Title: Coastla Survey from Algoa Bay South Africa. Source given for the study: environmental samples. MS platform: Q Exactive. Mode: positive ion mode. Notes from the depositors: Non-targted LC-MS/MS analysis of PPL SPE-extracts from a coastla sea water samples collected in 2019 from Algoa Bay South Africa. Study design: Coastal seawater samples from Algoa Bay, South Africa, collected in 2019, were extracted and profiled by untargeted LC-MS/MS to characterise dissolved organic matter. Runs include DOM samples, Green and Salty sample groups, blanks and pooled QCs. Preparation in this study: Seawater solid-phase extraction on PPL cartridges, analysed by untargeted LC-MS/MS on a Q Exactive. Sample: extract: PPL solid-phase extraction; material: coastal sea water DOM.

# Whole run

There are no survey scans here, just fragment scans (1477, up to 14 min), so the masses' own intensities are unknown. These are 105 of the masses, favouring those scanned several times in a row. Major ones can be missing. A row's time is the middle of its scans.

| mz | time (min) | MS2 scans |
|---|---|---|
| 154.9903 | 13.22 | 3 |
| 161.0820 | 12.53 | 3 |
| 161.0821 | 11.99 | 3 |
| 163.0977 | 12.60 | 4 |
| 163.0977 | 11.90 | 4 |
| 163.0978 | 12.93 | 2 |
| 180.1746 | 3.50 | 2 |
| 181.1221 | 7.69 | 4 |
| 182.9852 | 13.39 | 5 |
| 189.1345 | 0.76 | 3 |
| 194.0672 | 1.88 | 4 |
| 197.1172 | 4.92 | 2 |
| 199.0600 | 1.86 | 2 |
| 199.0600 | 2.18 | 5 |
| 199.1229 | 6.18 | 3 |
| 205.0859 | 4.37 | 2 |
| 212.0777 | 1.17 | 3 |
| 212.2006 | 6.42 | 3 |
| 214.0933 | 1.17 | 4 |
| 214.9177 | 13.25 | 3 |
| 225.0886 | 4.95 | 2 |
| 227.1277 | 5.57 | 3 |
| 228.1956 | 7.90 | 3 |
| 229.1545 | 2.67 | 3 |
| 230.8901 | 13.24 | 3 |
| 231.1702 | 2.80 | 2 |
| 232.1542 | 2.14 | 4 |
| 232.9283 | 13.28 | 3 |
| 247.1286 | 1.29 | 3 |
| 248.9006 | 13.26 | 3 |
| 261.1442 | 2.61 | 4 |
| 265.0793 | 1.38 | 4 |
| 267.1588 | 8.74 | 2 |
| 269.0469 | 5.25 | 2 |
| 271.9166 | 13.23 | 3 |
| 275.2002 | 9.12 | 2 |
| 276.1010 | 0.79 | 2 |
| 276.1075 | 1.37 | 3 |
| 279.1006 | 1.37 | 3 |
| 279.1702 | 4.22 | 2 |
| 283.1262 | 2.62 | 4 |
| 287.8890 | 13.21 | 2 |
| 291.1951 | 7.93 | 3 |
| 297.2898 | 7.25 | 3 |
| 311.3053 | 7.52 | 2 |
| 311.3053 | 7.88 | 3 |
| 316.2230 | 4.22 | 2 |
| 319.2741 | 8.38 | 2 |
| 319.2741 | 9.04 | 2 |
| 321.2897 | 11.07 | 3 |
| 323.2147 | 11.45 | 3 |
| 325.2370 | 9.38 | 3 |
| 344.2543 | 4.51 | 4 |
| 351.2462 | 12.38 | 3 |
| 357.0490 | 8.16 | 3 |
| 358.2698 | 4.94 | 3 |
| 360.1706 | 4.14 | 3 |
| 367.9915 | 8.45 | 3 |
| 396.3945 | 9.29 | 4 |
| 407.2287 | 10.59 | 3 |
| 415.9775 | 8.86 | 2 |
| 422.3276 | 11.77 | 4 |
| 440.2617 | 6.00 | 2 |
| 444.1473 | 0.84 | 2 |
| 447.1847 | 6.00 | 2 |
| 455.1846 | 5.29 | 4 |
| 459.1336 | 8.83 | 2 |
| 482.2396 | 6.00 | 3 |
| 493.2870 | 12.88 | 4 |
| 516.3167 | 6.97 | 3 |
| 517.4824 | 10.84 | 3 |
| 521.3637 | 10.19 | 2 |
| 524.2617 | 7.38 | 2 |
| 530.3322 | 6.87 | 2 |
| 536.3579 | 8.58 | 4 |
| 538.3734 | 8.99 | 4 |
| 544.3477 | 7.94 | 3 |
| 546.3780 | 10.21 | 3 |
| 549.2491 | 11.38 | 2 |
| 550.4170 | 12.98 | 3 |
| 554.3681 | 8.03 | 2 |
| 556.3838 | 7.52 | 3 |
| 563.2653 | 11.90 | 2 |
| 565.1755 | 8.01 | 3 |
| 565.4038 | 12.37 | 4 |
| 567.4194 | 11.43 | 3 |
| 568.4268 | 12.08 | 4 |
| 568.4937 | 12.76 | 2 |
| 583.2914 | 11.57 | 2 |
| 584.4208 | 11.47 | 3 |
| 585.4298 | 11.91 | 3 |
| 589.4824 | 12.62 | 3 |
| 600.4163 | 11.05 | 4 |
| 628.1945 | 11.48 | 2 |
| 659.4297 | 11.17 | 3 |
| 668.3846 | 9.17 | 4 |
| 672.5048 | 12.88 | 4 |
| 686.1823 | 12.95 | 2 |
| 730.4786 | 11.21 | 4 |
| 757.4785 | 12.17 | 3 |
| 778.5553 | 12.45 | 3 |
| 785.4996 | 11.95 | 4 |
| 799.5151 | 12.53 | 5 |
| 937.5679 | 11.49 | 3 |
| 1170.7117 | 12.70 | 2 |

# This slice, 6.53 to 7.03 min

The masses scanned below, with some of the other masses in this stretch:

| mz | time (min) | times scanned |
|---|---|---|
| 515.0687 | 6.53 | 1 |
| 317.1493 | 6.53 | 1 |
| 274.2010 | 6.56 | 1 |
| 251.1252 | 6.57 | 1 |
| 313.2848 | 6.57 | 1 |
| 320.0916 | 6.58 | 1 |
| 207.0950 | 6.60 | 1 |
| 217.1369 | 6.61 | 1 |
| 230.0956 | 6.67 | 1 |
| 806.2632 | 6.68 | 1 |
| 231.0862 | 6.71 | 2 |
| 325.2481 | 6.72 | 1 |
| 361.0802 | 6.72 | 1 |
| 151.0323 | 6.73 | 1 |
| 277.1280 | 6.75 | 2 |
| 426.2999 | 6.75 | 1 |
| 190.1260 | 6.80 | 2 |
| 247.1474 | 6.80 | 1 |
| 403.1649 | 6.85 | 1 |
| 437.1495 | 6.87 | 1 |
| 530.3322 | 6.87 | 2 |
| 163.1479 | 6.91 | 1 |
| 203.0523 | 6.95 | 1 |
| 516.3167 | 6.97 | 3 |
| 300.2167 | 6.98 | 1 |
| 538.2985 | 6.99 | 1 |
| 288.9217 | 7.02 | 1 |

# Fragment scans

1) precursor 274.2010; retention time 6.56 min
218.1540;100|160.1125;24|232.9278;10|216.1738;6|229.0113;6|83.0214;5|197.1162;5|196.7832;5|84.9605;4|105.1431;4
Ranked ion formulas (unconfirmed): C14H28NO4+ 0.60.

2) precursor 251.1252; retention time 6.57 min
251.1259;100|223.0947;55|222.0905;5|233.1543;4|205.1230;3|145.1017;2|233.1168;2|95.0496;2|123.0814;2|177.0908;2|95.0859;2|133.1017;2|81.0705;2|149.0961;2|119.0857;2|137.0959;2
Ion C12H20NaO4+, likely [M+Na]+ of C12H20O4; structure open. (p = 0.95).
Peaks: 251.1259 = C12H20NaO4+ precursor; 223.0947 = C10H16NaO4+ loss of C2H4; 145.1017 = C11H13+

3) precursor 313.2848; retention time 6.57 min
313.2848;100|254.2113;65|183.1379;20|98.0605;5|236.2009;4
Ion formula C18H37N2O2+; adduct and structure open. (p = 0.99).
Peaks: 313.2848 = C18H37N2O2+ precursor; 254.2113 = C15H28NO2+ loss of C3H9N; 236.2009 = C15H26NO+; 183.1379 = C11H19O2+ loss of C7H18N2; 98.0605 = C5H8NO+

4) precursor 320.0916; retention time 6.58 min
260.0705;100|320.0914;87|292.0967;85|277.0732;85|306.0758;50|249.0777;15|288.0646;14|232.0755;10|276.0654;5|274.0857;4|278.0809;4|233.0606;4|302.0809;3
Ion formula C19H14NO4+; adduct and structure open. (p = 1.00).
Peaks: 320.0914 = C19H14NO4+ precursor; 306.0758 = C18H12NO4+ loss of CH2; 292.0967 = C18H14NO3+ loss of CO; 277.0732 = C17H11NO3+•; 276.0654 = C17H10NO3+ loss of C2H4O; 274.0857 = C18H12NO2+ loss of CH2O2; 260.0705 = C17H10NO2+ loss of C2H4O2; 232.0755 = C16H10NO+ loss of C3H4O3

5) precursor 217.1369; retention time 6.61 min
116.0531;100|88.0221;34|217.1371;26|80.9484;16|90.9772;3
Ion C10H21N2OS+, likely [M+H]+ of C10H20N2OS; structure open. (p = 0.73).
Peaks: 217.1371 = C10H21N2OS+ precursor; 116.0531 = C5H10NS+ loss of C5H11NO; 88.0221 = C3H6NS+ loss of C7H15NO

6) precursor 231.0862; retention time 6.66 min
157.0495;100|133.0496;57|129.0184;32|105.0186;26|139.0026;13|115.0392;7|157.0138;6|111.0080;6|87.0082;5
Ion C10H15O6+, likely [M+H]+ of C10H14O6; structure open. (p = 0.77).
Chance of each structure: 5-ethoxy-3-ethoxycarbonyl-3-hydroxy-5-oxopentanoic acid, CCOC(=O)CC(O)(CC(=O)O)C(=O)OCC as [M+H-H2O]+ (0.07); CCOC(=O)CC(=O)CC(=O)C(=O)OCC as [M+H]+ (in silico) (0.06); CCOC(=O)CC(O)(CC(=O)OCC)C(=O)O as [M+H-H2O]+ (0.05); something else (0.82)
Peaks: 157.0495 = C7H9O4+ loss of C3H6O2; 157.0138 = C6H5O5+ loss of C4H10O; 133.0496 = C5H9O4+ loss of C5H6O2; 129.0184 = C5H5O4+ loss of C5H10O2; 115.0392 = C5H7O3+ loss of C5H8O3; 111.0080 = C5H3O3+ loss of C5H12O3; 105.0186 = C3H5O4+ loss of C7H10O2; 87.0082 = C3H3O3+ loss of C7H12O3

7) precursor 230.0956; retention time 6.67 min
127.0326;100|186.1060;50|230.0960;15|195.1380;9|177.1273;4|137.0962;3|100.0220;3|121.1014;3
C9H15N3O2S, seen as [M+H]+. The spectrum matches Ergothioneine, O=C([O-])C(Cc1c[nH]c(=S)[nH]1)[N+](C)(C)C (MSI level 2). (Carboxylic acids and derivatives).
Peaks: 230.0960 = C9H16N3O2S+ precursor; 186.1060 = C8H16N3S+ loss of CO2; 127.0326 = C5H7N2S+ loss of C4H9NO2; 100.0220 = C4H6NS+ loss of C5H10N2O2

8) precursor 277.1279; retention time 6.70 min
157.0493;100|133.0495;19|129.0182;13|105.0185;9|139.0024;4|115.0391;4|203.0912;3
Level 2: Triethyl citrate | C12H20O7 | [M+H]+ | CCOC(=O)CC(O)(CC(=O)OCC)C(=O)OCC. Class: Organic acids and derivatives / Carboxylic acids and derivatives.
Peaks: 203.0912 = C9H15O5+ loss of C3H6O2; 157.0493 = C7H9O4+ loss of C5H12O3; 133.0495 = C5H9O4+ loss of C7H12O3; 129.0182 = C5H5O4+ loss of C7H16O3; 115.0391 = C5H7O3+ loss of C7H14O4; 105.0185 = C3H5O4+ loss of C9H16O3

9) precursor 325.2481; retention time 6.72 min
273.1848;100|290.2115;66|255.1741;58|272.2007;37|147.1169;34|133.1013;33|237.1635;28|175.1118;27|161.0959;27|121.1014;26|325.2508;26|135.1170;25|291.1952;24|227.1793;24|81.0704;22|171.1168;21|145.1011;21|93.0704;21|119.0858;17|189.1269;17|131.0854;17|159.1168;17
Ion formula probably C18H33N2O3+. This spectrum alone may not be enough to confirm it. (p = 0.51).
Peaks: 325.2508 = C18H33N2O3+ precursor; 290.2115 = C18H28NO2+ loss of H2O + NH3; 272.2007 = C18H26NO+ loss of 2 H2O + NH3; 227.1793 = C17H23+; 175.1118 = C12H15O+; 171.1168 = C13H15+; 161.0959 = C11H13O+; 159.1168 = C12H15+; 147.1169 = C11H15+ loss of C7H18N2O3; 145.1011 = C11H13+; 135.1170 = C10H15+ loss of C8H18N2O3; 133.1013 = C10H13+ loss of C8H20N2O3; 131.0854 = C10H11+; 121.1014 = C9H13+; 119.0858 = C9H11+; 93.0704 = C7H9+; 81.0704 = C6H9+

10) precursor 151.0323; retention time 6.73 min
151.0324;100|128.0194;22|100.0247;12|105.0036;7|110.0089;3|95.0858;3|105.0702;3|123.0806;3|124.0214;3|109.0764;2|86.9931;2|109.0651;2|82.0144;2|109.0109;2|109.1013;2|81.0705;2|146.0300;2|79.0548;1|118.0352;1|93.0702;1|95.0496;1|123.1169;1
Ion formula probably C7H7N2S+. This spectrum alone may not be enough to confirm it.

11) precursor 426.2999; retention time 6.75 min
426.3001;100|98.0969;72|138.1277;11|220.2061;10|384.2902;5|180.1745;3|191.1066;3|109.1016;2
Ion C27H40NO3+, likely [M+H]+ of C27H39NO3; structure open. (p = 0.85). Likely class: Steroids and steroid derivatives.
Chance of each structure for C27H39NO3 [M+H]+: Jervine, CC1=C2C(=O)C3C(CC=C4CC(O)CCC43C)C2CCC12OC1CC(C)CNC1C2C (0.45); something else (0.55)
Peaks: 426.3001 = C27H40NO3+ precursor; 384.2902 = C25H38NO2+ loss of C2H2O; 220.2061 = C15H26N+; 180.1745 = C12H22N+; 138.1277 = C9H16N+; 98.0969 = C6H12N+

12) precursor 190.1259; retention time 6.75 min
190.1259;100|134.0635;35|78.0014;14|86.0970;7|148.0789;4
Ion C9H20NOS+, likely [M+H]+ of C9H19NOS; structure open. (p = 0.86).
Peaks: 190.1259 = C9H20NOS+ precursor; 148.0789 = C6H14NOS+ loss of C3H6; 134.0635 = C5H12NOS+ loss of C4H8; 86.0970 = C5H12N+ loss of C4H8OS; 78.0014 = CH4NOS+ loss of C8H16

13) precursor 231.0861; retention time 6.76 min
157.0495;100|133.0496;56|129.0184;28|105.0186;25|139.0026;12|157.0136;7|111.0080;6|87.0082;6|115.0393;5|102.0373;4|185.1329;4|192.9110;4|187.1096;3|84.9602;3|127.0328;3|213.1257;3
Ion C10H15O6+, likely [M+H]+ of C10H14O6; structure open. (p = 0.76).
Chance of each structure: 5-ethoxy-3-ethoxycarbonyl-3-hydroxy-5-oxopentanoic acid, CCOC(=O)CC(O)(CC(=O)O)C(=O)OCC as [M+H-H2O]+ (0.07); CCOC(=O)CC(=O)CC(=O)C(=O)OCC as [M+H]+ (in silico) (0.06); CCOC(=O)CC(O)(CC(=O)OCC)C(=O)O as [M+H-H2O]+ (0.05); something else (0.82)
Peaks: 157.0495 = C7H9O4+ loss of C3H6O2; 157.0136 = C6H5O5+ loss of C4H10O; 133.0496 = C5H9O4+ loss of C5H6O2; 129.0184 = C5H5O4+ loss of C5H10O2; 115.0393 = C5H7O3+ loss of C5H8O3; 111.0080 = C5H3O3+ loss of C5H12O3; 105.0186 = C3H5O4+ loss of C7H10O2; 87.0082 = C3H3O3+ loss of C7H12O3

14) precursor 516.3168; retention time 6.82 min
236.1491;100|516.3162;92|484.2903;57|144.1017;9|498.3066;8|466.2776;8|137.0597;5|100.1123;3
Formula only (level 4): C26H45NO9, [M+H]+.
Peaks: 516.3162 = C26H46NO9+ precursor; 498.3066 = C26H44NO8+ loss of H2O; 484.2903 = C25H42NO8+ loss of CH4O; 236.1491 = C10H22NO5+; 144.1017 = C7H14NO2+; 137.0597 = C8H9O2+

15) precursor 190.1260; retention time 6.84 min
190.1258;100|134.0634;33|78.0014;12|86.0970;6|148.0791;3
Ion C9H20NOS+, likely [M+H]+ of C9H19NOS; structure open. (p = 0.87).
Peaks: 190.1258 = C9H20NOS+ precursor; 148.0791 = C6H14NOS+ loss of C3H6; 134.0634 = C5H12NOS+ loss of C4H8; 86.0970 = C5H12N+ loss of C4H8OS; 78.0014 = CH4NOS+ loss of C8H16

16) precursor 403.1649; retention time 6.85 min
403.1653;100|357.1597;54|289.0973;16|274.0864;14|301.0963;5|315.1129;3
Ion formula probably C24H23N2O4+. (p = 0.66).
Peaks: 403.1653 = C24H23N2O4+ precursor; 357.1597 = C23H21N2O2+ loss of CH2O2; 315.1129 = C20H15N2O2+ loss of C4H8O2; 289.0973 = C18H13N2O2+ loss of C6H10O2; 274.0864 = C18H12NO2+ loss of C6H11NO2

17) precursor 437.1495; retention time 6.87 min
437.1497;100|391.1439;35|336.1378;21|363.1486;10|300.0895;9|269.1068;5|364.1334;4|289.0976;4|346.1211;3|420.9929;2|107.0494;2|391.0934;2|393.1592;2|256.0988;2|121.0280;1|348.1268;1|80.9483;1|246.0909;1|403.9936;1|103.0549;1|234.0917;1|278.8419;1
Ion C27H21N2O4+, likely [M+H]+ of C27H20N2O4; structure open. (p = 0.85).
Peaks: 437.1497 = C27H21N2O4+ precursor; 393.1592 = C26H21N2O2+ loss of CO2; 391.1439 = C26H19N2O2+ loss of CH2O2; 364.1334 = C25H18NO2+ loss of C2H3NO2; 363.1486 = C25H19N2O+ loss of C2H2O3; 336.1378 = C24H18NO+ loss of C3H3NO3; 300.0895 = C19H12N2O2+•; 289.0976 = C18H13N2O2+ loss of C9H8O2; 269.1068 = C19H13N2+ loss of C8H8O4; 107.0494 = C7H7O+

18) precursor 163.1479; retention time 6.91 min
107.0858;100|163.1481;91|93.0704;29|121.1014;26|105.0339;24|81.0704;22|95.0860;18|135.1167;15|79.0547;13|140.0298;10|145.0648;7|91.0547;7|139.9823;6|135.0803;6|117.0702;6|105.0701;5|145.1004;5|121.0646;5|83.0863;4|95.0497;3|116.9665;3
Ion formula C12H19+; adduct and structure open. (p = 1.00).
Peaks: 163.1481 = C12H19+ precursor; 135.1167 = C10H15+ loss of C2H4; 121.1014 = C9H13+ loss of C3H6; 107.0858 = C8H11+ loss of C4H8; 105.0701 = C8H9+ loss of C4H10; 95.0860 = C7H11+ loss of C5H8; 93.0704 = C7H9+ loss of C5H10; 91.0547 = C7H7+ loss of C5H12; 81.0704 = C6H9+ loss of C6H10; 79.0547 = C6H7+ loss of C6H12

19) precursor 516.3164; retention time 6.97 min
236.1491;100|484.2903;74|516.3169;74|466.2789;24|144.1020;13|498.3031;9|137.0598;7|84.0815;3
Level 4: C26H45NO9 | [M+H]+.
Peaks: 516.3169 = C26H46NO9+ precursor; 484.2903 = C25H42NO8+ loss of CH4O; 466.2789 = C25H40NO7+; 236.1491 = C10H22NO5+; 144.1020 = C7H14NO2+; 137.0598 = C8H9O2+

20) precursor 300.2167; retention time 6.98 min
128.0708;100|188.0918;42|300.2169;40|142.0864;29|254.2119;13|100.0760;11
Ion C16H30NO4+, likely [M+H]+ of C16H29NO4; structure open. (p = 0.99). Likely class: Carboxylic acids and derivatives.
Chance of each structure for C16H29NO4 [M+H]+: 4-(2-ethylhexoxy)-4-oxo-2-pyrrolidin-1-ylbutanoic acid, CCCCC(CC)COC(=O)CC(C(=O)O)N1CCCC1 (0.22); CCCCC(CC)COC(=O)CCN1CCCC1C(=O)O (in silico) (0.08); something else (0.70)
Peaks: 300.2169 = C16H30NO4+ precursor; 254.2119 = C15H28NO2+ loss of CH2O2; 188.0918 = C8H14NO4+ loss of C8H16; 142.0864 = C7H12NO2+ loss of C9H18O2; 128.0708 = C6H10NO2+ loss of C10H20O2; 100.0760 = C5H10NO+

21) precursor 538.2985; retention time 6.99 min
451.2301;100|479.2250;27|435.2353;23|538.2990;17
Comes out with scan 14, and together they fit one molecule, C26H45NO9, as [M+H]+ there and [M+Na]+ here. Going by this scan only: Ranked ion formulas (unconfirmed): C26H45NNaO9+ 0.48; C32H44NO4S+ 0.21. Losses from the precursor: C3H9N to 479.2250.

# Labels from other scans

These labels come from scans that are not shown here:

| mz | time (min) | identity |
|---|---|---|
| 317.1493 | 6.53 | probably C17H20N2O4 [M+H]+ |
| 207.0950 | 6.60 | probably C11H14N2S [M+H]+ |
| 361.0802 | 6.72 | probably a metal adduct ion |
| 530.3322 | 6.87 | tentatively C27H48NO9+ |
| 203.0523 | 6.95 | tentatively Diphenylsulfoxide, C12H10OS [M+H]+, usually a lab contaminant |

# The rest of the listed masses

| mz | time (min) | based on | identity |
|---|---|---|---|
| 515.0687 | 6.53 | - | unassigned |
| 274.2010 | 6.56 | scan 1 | unassigned |
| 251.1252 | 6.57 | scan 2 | probably C12H20O4 [M+Na]+ |
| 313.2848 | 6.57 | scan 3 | C18H37N2O2+ |
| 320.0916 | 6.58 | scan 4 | C19H14NO4+ |
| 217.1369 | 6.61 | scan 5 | probably C10H20N2OS [M+H]+ |
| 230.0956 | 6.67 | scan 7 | putatively Ergothioneine, C9H15N3O2S [M+H]+ |
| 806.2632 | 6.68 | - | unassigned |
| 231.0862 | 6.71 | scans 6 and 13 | probably C10H14O6 [M+H]+ |
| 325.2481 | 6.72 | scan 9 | tentatively C18H33N2O3+ |
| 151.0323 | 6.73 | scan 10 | tentatively C7H7N2S+ |
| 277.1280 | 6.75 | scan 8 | putatively Triethyl citrate, C12H20O7 [M+H]+, usually a lab contaminant |
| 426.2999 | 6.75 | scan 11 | probably C27H39NO3 [M+H]+ |
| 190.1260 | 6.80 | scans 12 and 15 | probably C9H19NOS [M+H]+ |
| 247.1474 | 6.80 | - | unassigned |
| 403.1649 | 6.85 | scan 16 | tentatively C24H23N2O4+ |
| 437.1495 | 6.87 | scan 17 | probably C27H20N2O4 [M+H]+ |
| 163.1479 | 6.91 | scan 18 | C12H19+ |
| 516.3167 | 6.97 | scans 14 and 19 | probably C26H45NO9 [M+H]+ |
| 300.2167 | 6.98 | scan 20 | probably C16H29NO4 [M+H]+ |
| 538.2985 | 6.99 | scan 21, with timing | probably [M+Na]+ of the molecule that gives 516.3167 (C26H45NO9) |
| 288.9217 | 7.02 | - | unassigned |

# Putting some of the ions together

- At 6.97 min, 2 masses probably come from one molecule, C26H45NO9: 516.3167 [M+H]+ and 538.2985 [M+Na]+.